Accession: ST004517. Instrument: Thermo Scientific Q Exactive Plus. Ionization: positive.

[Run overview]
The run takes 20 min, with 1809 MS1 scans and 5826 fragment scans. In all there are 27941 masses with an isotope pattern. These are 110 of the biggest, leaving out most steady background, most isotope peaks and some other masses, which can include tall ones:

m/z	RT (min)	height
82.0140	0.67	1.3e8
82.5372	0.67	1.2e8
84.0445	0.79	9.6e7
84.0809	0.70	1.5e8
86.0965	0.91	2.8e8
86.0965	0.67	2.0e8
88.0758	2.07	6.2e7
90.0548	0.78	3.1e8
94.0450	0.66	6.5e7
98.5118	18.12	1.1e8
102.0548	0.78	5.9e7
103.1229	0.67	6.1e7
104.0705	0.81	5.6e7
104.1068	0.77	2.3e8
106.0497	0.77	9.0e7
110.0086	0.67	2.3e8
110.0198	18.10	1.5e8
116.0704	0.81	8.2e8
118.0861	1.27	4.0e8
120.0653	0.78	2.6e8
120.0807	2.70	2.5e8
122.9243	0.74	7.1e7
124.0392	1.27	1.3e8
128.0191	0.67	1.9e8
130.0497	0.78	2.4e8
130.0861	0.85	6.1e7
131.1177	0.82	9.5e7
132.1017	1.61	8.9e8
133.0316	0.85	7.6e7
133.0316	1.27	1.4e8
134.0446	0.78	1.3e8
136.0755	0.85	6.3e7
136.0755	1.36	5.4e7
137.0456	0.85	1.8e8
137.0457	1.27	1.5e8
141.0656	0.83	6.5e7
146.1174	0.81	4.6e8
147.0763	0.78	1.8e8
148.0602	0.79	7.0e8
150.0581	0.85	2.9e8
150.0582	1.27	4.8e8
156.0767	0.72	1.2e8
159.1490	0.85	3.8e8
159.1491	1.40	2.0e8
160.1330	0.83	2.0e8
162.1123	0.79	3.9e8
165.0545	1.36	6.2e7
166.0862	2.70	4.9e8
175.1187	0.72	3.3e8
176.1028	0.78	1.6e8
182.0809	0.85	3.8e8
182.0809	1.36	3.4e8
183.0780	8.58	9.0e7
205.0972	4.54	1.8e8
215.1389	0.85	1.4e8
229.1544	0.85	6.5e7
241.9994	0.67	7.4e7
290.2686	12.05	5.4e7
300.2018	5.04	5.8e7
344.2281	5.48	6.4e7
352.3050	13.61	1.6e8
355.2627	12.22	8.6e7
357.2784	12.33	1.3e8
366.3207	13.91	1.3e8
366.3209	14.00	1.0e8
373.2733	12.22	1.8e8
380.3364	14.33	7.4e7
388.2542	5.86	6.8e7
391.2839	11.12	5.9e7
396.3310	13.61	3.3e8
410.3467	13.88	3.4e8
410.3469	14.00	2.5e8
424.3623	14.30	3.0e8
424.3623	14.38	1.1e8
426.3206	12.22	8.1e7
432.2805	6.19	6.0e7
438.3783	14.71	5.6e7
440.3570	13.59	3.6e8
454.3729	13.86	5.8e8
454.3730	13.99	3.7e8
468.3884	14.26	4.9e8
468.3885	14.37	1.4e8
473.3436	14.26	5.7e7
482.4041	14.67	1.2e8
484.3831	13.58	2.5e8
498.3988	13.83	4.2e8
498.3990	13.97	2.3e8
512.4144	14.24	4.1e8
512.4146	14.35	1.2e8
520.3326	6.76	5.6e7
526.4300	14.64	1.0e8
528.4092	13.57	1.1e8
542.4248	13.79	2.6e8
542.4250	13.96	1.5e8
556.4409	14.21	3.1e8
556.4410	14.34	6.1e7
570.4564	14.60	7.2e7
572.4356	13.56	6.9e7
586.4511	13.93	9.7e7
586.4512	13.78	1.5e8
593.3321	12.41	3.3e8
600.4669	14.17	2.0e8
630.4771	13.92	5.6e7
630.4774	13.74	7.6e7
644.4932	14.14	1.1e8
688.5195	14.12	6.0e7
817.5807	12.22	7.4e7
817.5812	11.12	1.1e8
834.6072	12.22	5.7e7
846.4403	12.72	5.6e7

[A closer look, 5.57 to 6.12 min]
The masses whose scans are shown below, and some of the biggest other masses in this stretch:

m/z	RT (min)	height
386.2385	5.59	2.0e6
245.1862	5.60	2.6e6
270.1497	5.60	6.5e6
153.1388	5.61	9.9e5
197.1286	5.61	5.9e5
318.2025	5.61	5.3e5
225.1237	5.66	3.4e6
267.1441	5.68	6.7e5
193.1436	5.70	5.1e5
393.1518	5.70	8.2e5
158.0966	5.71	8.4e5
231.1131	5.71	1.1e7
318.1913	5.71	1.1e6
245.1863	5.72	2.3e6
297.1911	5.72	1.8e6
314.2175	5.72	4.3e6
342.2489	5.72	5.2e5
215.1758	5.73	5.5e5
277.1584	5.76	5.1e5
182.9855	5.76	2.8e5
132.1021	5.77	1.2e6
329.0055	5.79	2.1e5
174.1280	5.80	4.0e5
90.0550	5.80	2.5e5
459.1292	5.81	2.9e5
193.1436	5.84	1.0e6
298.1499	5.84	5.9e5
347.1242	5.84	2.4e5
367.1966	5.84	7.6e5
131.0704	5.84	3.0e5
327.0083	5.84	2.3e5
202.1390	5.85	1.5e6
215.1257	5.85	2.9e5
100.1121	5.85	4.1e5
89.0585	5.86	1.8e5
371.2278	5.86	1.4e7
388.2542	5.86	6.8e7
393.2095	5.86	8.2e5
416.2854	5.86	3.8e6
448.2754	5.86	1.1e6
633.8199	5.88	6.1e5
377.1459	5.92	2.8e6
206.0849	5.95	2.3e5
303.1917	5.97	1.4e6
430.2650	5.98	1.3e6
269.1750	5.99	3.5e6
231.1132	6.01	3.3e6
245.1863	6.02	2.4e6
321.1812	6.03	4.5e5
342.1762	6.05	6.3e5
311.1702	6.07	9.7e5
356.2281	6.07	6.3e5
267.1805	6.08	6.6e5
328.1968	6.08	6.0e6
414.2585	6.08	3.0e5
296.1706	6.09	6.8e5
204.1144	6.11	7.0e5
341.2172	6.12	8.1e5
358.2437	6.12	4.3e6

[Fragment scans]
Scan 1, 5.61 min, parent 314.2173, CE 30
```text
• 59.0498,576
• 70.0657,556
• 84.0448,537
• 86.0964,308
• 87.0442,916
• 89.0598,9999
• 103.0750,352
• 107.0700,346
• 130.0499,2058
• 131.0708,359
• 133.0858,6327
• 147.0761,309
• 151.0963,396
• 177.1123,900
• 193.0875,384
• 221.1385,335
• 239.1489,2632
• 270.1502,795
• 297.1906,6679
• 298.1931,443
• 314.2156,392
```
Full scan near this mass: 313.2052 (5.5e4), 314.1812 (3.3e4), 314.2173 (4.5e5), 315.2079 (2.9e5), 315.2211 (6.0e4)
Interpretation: The ion is C13H32NO7+. Confidence 1.00. Likely class: Organooxygen compounds.
Peaks: 314.2156 = C13H32NO7+ (precursor); 297.1906 = C13H29O7+ (NH3 lost); 239.1489 = C10H23O6+ (C3H9NO lost); 89.0598 = C4H9O2+; 87.0442 = C4H7O2+; 59.0498 = C3H7O+

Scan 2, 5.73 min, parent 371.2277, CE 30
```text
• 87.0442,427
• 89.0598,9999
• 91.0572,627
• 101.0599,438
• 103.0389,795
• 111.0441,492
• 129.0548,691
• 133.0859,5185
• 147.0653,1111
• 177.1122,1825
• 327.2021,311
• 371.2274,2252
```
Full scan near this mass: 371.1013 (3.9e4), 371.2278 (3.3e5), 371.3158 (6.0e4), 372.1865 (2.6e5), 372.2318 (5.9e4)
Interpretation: Likely Octaethylene glycol, OCCOCCOCCOCCOCCOCCOCCOCCO (C16H34O9, [M+H]+). Confidence 0.89. Likely class: Organooxygen compounds.
Structure candidates for C16H34O9 [M+H]+, most likely first: Octaethylene glycol, OCCOCCOCCOCCOCCOCCOCCOCCO, p=0.89; not listed, p=0.11
Peaks: 371.2274 = C16H35O9+ (precursor); 177.1122 = C8H17O4+; 147.0653 = C6H11O4+; 129.0548 = C6H9O3+; 111.0441 = C6H7O2+; 103.0389 = C4H7O3+; 101.0599 = C5H9O2+; 89.0598 = C4H9O2+; 87.0442 = C4H7O2+

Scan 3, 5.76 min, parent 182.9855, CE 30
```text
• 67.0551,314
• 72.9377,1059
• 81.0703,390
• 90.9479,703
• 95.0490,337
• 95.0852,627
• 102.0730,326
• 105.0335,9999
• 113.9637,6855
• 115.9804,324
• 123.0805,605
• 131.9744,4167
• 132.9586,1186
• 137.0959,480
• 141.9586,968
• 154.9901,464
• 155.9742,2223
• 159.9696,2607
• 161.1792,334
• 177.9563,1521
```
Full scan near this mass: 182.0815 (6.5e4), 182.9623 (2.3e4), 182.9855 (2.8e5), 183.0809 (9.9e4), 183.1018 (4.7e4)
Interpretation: Reads as inorganic or metal-containing ion. Confidence 0.80.

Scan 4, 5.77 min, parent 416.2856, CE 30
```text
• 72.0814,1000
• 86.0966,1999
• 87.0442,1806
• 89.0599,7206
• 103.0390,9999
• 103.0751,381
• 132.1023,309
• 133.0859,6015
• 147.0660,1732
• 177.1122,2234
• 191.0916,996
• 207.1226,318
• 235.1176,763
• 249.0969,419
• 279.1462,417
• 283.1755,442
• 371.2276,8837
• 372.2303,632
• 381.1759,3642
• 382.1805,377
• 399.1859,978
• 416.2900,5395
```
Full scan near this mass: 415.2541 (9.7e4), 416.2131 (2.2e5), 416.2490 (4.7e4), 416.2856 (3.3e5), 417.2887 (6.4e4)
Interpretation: Losses from the precursor: C2H7N to 371.2276. By mass alone: 103.0390 C4H7O3+, 89.0599 C4H9O2+, 87.0442 C4H7O2+, 86.0966 C5H12N+, 72.0814 C4H10N+. Possible markers: 89.0599 (polyethylene glycol unit), 86.0966 (leucine or isoleucine immonium). No confident formula. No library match.

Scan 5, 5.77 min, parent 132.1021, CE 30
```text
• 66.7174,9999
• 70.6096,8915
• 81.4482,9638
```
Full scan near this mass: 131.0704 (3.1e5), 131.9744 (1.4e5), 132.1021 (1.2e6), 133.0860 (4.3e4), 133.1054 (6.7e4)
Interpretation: The ion is C6H14NO2+. This scan alone may not settle the call. Some main peaks are unassigned, so the spectrum may be mixed.

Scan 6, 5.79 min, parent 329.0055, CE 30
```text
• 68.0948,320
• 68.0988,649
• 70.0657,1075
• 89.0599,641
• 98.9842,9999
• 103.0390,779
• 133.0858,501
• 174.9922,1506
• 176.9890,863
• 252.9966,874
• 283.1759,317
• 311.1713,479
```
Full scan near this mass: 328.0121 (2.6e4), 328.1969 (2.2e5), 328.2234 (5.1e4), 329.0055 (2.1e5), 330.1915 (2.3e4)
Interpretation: By mass alone: 103.0390 C4H7O3+, 89.0599 C4H9O2+, 70.0657 C4H8N+. No confident formula. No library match.

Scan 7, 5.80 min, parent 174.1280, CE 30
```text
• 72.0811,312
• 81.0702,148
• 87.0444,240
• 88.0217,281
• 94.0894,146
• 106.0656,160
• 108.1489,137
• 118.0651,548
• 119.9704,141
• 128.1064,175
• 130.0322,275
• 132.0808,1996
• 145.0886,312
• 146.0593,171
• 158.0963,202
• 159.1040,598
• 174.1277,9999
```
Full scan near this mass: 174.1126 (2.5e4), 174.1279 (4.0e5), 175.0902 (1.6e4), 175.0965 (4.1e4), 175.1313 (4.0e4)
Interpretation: [M+H]+ of C12H15N; best candidate, uncertain: 2,2,4-Trimethyl-1,2-dihydroquinoline, CC1=CC(C)(C)Nc2ccccc21. Confidence 0.63. Likely class: Quinolines and derivatives.
Structure candidates for C12H15N [M+H]+, most likely first: 2,2,4-Trimethyl-1,2-dihydroquinoline, CC1=CC(C)(C)Nc2ccccc21, p=0.63; not listed, p=0.37
Peaks: 174.1277 = C12H16N+ (precursor); 159.1040 = C11H13N+•; 158.0963 = C11H12N+ (CH4 lost); 145.0886 = C10H11N+•; 132.0808 = C9H10N+ (C3H6 lost); 118.0651 = C8H8N+ (C4H8 lost); 106.0656 = C7H8N+ (C5H8 lost); 81.0702 = C6H9+ (C6H7N lost); 72.0811 = C4H10N+

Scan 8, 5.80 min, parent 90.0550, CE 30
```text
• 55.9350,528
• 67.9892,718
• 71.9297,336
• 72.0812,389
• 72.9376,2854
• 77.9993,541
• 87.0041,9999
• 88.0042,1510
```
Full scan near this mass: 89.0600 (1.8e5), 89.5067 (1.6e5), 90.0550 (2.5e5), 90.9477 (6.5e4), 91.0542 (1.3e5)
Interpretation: The ion is C3H8NO2+. Some main peaks are unassigned, so the spectrum may be mixed. The spectrum may be mixed.

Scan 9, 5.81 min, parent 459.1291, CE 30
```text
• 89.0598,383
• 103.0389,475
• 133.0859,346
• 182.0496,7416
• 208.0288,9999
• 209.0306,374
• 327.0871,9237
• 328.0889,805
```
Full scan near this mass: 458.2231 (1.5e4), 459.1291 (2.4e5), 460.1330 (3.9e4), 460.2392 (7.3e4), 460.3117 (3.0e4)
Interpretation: Likely CSc1nc(NC(=O)NC(C(=O)O)C(C)O)c2ncn(C3OC(CO)C(O)C3O)c2n1 (C16H22N6O8S, [M+H]+). Confidence 0.74. Likely class: Purine nucleosides.
Structure candidates for C16H22N6O8S [M+H]+, most likely first: CSc1nc(NC(=O)NC(C(=O)O)C(C)O)c2ncn(C3OC(CO)C(O)C3O)c2n1, p=0.74; not listed, p=0.26
Peaks: 327.0871 = C11H15N6O4S+; 208.0288 = C7H6N5OS+; 182.0496 = C6H8N5S+; 103.0389 = C4H7O3+

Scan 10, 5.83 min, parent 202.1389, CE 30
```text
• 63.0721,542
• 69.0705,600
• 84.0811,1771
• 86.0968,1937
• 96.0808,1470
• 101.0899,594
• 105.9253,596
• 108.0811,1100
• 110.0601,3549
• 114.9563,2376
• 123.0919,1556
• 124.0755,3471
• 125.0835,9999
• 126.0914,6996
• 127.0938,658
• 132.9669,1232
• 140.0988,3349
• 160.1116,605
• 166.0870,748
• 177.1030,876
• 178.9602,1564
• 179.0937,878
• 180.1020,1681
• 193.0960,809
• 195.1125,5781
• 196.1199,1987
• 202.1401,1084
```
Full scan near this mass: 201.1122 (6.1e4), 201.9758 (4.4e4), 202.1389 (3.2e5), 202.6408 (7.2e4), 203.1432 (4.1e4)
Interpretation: By mass alone: 96.0808 C6H10N+, 86.0968 C5H12N+, 84.0811 C5H10N+, 69.0705 C5H9+. Possible markers: 86.0968 (leucine or isoleucine immonium), 84.0811 (lysine or pipecolate immonium). No confident formula. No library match.

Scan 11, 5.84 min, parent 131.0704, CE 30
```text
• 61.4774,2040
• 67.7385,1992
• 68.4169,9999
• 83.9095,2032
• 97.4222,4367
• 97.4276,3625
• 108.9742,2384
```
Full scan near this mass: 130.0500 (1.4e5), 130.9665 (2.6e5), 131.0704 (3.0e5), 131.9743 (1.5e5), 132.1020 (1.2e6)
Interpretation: Best ion formula, uncertain: C6H11O3+. This scan alone may not settle the call. Some main peaks are unassigned, so the spectrum may be mixed. The spectrum may be mixed.

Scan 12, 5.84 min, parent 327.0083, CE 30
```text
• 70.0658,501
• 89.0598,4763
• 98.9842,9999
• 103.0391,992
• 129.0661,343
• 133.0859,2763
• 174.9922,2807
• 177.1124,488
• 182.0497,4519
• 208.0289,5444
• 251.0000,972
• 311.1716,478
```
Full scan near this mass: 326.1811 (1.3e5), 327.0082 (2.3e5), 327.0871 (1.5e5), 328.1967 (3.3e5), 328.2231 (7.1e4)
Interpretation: The ion is C9H19Cl3O4P+. The spectrum may be mixed.

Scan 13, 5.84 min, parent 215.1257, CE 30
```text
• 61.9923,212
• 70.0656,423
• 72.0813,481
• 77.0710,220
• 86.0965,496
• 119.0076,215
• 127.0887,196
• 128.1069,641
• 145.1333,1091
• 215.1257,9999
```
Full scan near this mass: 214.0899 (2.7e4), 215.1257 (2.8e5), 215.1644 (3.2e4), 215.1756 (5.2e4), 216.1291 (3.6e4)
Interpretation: By mass alone: 145.1333 C7H17N2O+, 86.0965 C5H12N+, 77.0710 C2H9N2O+, 72.0813 C4H10N+, 70.0656 C4H8N+. Possible markers: 86.0965 (leucine or isoleucine immonium), 70.0656 (proline immonium). No confident formula. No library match.

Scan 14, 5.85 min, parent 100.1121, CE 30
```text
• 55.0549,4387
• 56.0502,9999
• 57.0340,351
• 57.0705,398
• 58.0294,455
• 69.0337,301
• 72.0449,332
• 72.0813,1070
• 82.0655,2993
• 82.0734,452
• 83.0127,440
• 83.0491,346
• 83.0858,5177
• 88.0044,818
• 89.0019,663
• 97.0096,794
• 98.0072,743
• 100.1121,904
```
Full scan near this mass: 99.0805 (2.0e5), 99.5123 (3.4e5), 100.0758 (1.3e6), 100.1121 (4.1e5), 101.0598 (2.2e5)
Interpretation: Likely formula C6H13N ([M+H]+, ion C6H14N+). This scan alone may not settle the call. Confidence 0.93. The spectrum may be mixed.
Structure candidates for C6H13N [M+H]+, most likely first: Cyclohexylamine, NC1CCCCC1, p=0.19; 4-Methylpiperidine, CC1CCNCC1, p=0.08; Hexamethyleneimine, C1CCCNCC1, p=0.03; not listed, p=0.70
Peaks: 100.1121 = C6H14N+ (precursor); 83.0858 = C6H11+ (NH3 lost); 72.0813 = C4H10N+ (C2H4 lost); 56.0502 = C3H6N+ (C3H8 lost); 55.0549 = C4H7+ (C2H7N lost)

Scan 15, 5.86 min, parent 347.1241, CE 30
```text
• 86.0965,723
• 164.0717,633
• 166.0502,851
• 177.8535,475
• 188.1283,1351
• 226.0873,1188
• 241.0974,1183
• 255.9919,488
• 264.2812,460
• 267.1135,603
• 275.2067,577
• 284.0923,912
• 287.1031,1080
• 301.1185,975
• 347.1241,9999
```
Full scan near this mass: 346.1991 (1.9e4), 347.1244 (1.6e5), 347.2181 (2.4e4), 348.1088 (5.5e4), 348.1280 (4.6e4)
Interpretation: Best ion formula, uncertain: C17H19N2O6+. This scan alone may not settle the call. Confidence 0.89.
Peaks: 347.1241 = C17H19N2O6+ (precursor); 301.1185 = C16H17N2O4+ (CH2O2 lost); 287.1031 = C15H15N2O4+ (C2H4O2 lost); 284.0923 = C16H14NO4+ (CH5NO2 lost); 267.1135 = C16H15N2O2+ (CH4O4 lost); 241.0974 = C14H13N2O2+; 166.0502 = C8H8NO3+; 86.0965 = C5H12N+

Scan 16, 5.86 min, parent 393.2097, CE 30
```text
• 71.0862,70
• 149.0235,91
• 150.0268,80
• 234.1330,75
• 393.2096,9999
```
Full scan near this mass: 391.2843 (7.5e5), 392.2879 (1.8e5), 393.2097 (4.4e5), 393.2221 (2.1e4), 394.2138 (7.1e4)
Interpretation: Appears at about the same time as scan 2, and the two masses fit one molecule, C16H34O9, as [M+H]+ there and [M+Na]+ here. Likely Octaethylene glycol, OCCOCCOCCOCCOCCOCCOCCOCCO (C16H34O9, [M+Na]+). Confidence 0.85. Likely class: Organooxygen compounds. Another ion of the same compound would help confirm this.
Peaks: 393.2096 = C16H34NaO9+ (precursor); 149.0235 = C8H5O3+; 71.0862 = C5H11+

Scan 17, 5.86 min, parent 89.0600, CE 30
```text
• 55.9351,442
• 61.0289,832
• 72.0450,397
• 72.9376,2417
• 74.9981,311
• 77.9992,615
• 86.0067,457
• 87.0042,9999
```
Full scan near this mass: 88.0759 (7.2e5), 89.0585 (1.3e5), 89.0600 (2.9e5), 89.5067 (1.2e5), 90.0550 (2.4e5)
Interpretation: Likely formula C4H8O2 ([M+H]+, ion C4H9O2+). Some main peaks are unassigned, so the spectrum may be mixed. The spectrum may be mixed.

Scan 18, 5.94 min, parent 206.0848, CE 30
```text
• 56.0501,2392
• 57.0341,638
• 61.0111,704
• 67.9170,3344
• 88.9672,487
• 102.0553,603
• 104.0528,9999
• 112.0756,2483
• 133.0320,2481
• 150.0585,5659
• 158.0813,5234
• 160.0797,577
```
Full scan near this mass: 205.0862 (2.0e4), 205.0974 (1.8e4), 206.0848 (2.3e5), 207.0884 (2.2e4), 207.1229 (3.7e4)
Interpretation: [M+H]+ of C8H15NO3S; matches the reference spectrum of CCC(=O)NC(CCSC)C(=O)O. Stereochemistry is not determined.
Peaks: 160.0797 = C7H14NOS+ (CH2O2 lost); 158.0813 = C7H12NO3+ (CH4S lost); 150.0585 = C5H12NO2S+ (C3H4O lost); 133.0320 = C5H9O2S+ (C3H7NO lost); 112.0756 = C6H10NO+ (C2H6O2S lost); 104.0528 = C4H10NS+; 102.0553 = C4H8NO2+; 61.0111 = C2H5S+; 57.0341 = C3H5O+; 56.0501 = C3H6N+

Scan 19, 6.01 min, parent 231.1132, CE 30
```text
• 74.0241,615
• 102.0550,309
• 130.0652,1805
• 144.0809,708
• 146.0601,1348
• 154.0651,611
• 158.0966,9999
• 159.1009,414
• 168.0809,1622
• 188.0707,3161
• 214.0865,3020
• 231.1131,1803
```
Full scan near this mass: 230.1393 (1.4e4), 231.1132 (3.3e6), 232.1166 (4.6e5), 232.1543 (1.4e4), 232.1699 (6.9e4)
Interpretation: Tetrahydroharman-3-carboxylic acid, C13H14N2O2, [M+H]+, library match (level 2). SMILES CC1NC(C(=O)O)Cc2c1[nH]c1ccccc21.
Peaks: 231.1131 = C13H15N2O2+ (precursor); 214.0865 = C13H12NO2+ (NH3 lost); 188.0707 = C11H10NO2+ (C2H5N lost); 168.0809 = C12H10N+ (CH5NO2 lost); 158.0966 = C11H12N+ (C2H3NO2 lost); 154.0651 = C11H8N+ (C2H7NO2 lost); 146.0601 = C9H8NO+ (C4H7NO lost); 144.0809 = C10H10N+ (C3H5NO2 lost); 130.0652 = C9H8N+ indolylmethyl (quinolinium); 102.0550 = C4H8NO2+; 74.0241 = C2H4NO2+

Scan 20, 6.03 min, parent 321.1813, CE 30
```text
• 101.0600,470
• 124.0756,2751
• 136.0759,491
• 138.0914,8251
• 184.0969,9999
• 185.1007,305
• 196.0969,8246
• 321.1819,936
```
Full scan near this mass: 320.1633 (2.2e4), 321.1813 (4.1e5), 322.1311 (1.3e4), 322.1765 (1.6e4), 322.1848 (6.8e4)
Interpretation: Ranked ion formulas (unconfirmed): C17H25N2O4+ 0.85. If right, neutral C17H24N2O4, [M+H]+. Assuming C17H25N2O4+: fragments: 196.0969 C10H14NO3+, 184.0969 C9H14NO3+, 138.0914 C8H12NO+, 136.0759 C8H10NO+, 124.0756 C7H10NO+, 101.0600 C5H9O2+. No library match.

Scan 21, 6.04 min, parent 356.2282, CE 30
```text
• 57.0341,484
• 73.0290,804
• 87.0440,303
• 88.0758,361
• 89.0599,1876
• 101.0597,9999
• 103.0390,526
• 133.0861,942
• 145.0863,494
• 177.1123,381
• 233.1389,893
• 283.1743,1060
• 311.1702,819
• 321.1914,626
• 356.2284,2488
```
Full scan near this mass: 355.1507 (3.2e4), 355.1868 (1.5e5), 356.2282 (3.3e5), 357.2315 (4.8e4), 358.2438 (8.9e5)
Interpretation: Likely formula C15H30O8 ([M+NH4]+, ion C15H34NO8+). Confidence 0.97.
Structure candidates for C15H30O8 [M+NH4]+, most likely first: CCOC(=O)CCOCCOCCOCCOCCOCCO, p=0.09; CCC(=O)OCCOCCOCCOCCOCCOCCO (in silico), p=0.09; O=CCCOCCOCCOCCOCCOCCOCCO (in silico), p=0.04; not listed, p=0.78
Peaks: 356.2284 = C15H34NO8+ (precursor); 321.1914 = C15H29O7+ (H2O + NH3 lost); 311.1702 = C13H27O8+ (C2H7N lost); 283.1743 = C12H27O7+ (C3H7NO lost); 145.0863 = C7H13O3+; 103.0390 = C4H7O3+; 101.0597 = C5H9O2+; 89.0599 = C4H9O2+; 73.0290 = C3H5O2+; 57.0341 = C3H5O+

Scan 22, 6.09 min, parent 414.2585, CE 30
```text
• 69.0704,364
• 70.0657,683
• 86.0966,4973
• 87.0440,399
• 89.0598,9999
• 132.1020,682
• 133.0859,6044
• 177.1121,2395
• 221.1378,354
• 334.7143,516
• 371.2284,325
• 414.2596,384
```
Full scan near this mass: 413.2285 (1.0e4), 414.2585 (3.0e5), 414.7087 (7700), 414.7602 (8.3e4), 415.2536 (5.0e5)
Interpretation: By mass alone: 132.1020 C6H14NO2+, 89.0598 C4H9O2+, 86.0966 C5H12N+, 70.0657 C4H8N+. Possible markers: 89.0598 (polyethylene glycol unit), 86.0966 (leucine or isoleucine immonium). No confident formula. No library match.

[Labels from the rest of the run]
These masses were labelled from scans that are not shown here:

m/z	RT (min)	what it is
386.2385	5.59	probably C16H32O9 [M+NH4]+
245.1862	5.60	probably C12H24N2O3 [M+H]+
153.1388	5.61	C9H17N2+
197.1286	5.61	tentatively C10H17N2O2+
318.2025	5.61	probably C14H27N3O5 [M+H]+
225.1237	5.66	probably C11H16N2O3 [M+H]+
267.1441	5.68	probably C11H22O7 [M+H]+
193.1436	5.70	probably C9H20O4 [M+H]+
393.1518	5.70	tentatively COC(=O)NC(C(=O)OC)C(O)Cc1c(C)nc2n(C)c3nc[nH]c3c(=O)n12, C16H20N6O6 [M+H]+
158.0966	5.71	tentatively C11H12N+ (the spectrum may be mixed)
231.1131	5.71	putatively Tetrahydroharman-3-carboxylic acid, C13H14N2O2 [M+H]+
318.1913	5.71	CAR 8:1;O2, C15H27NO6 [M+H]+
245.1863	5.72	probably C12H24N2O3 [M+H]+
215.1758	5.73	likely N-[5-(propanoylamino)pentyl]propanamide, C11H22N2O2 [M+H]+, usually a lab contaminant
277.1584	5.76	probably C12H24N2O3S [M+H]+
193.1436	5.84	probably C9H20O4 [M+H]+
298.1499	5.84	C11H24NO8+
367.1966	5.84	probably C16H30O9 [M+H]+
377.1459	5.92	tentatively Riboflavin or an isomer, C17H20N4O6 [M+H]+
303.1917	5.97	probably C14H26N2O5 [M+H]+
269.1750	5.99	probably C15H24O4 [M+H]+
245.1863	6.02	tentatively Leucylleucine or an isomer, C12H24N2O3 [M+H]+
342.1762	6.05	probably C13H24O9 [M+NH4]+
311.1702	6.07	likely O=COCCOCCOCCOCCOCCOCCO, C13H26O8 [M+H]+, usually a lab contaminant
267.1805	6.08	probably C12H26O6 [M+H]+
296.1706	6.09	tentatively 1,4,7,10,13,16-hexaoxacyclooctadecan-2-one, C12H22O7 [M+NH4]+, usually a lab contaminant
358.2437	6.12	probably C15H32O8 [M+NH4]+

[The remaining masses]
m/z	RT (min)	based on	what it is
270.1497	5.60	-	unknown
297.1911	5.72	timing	probably an in-source fragment of the molecule that gives 314.2175 (C13H32NO7+)
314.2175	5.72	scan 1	C13H32NO7+
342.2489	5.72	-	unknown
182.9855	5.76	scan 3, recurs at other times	probably an inorganic or metal-containing ion (perhaps background, or a peak's tail)
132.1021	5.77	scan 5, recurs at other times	probably C6H14NO2+ (the spectrum may be mixed) (perhaps background, or a peak's tail)
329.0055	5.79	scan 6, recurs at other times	unknown (perhaps background, or a peak's tail)
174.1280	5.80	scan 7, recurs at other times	tentatively 2,2,4-Trimethyl-1,2-dihydroquinoline, C12H15N [M+H]+, usually a lab contaminant (perhaps background, or a peak's tail)
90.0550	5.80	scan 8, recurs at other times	probably C3H8NO2+ (the spectrum may be mixed) (perhaps background, or a peak's tail)
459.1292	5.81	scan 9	likely CSc1nc(NC(=O)NC(C(=O)O)C(C)O)c2ncn(C3OC(CO)C(O)C3O)c2n1, C16H22N6O8S [M+H]+
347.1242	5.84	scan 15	tentatively C17H19N2O6+
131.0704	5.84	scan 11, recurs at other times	tentatively C6H11O3+ (the spectrum may be mixed) (perhaps background, or a peak's tail)
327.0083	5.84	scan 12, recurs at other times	probably C9H19Cl3O4P+ (the spectrum may be mixed) (perhaps background, or a peak's tail)
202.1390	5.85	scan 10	unknown
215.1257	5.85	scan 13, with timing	probably [M+Na]+ of the molecule that gives 193.1436 (C9H20O4)
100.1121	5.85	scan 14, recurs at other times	probably C6H13N [M+H]+ (the spectrum may be mixed) (perhaps background, or a peak's tail)
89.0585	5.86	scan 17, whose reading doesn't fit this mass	unknown
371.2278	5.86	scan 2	likely Octaethylene glycol, C16H34O9 [M+H]+, usually a lab contaminant
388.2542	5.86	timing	probably [M+NH4]+ of the molecule that gives 371.2278 (likely Octaethylene glycol), usually a lab contaminant
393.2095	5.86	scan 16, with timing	probably [M+Na]+ of the molecule that gives 371.2278 (likely Octaethylene glycol), usually a lab contaminant
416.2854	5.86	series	probably an ethoxylated polymer, in a series 44.026 Da apart in neutral mass
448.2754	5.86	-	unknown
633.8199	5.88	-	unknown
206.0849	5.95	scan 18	putatively CCC(=O)NC(CCSC)C(=O)O, C8H15NO3S [M+H]+
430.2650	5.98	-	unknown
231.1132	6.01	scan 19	putatively Tetrahydroharman-3-carboxylic acid, C13H14N2O2 [M+H]+
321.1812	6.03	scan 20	unknown
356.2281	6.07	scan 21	probably C15H30O8 [M+NH4]+
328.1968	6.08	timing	probably [M+NH4]+ of the molecule that gives 311.1702 (likely O=COCCOCCOCCOCCOCCOCCO), usually a lab contaminant
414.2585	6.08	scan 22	unknown
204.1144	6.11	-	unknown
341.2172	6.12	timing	probably [M+H]+ of the molecule that gives 358.2437 (C15H32O8)

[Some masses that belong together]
- At 5.84 min, 2 masses probably come from one molecule, C9H20O4: 193.1436 [M+H]+ and 215.1257 [M+Na]+.
- At 5.86 min, 3 masses probably come from one molecule, likely Octaethylene glycol (C16H34O9), usually a lab contaminant: 371.2278 [M+H]+, 393.2095 [M+Na]+ and 388.2542 [M+NH4]+.
- At 6.07 min, 2 masses probably come from one molecule, likely O=COCCOCCOCCOCCOCCOCCO (C13H26O8), usually a lab contaminant: 311.1702 [M+H]+ and 328.1968 [M+NH4]+.
- At 6.12 min, 2 masses probably come from one molecule, C15H32O8: 358.2437 [M+NH4]+ and 341.2172 [M+H]+.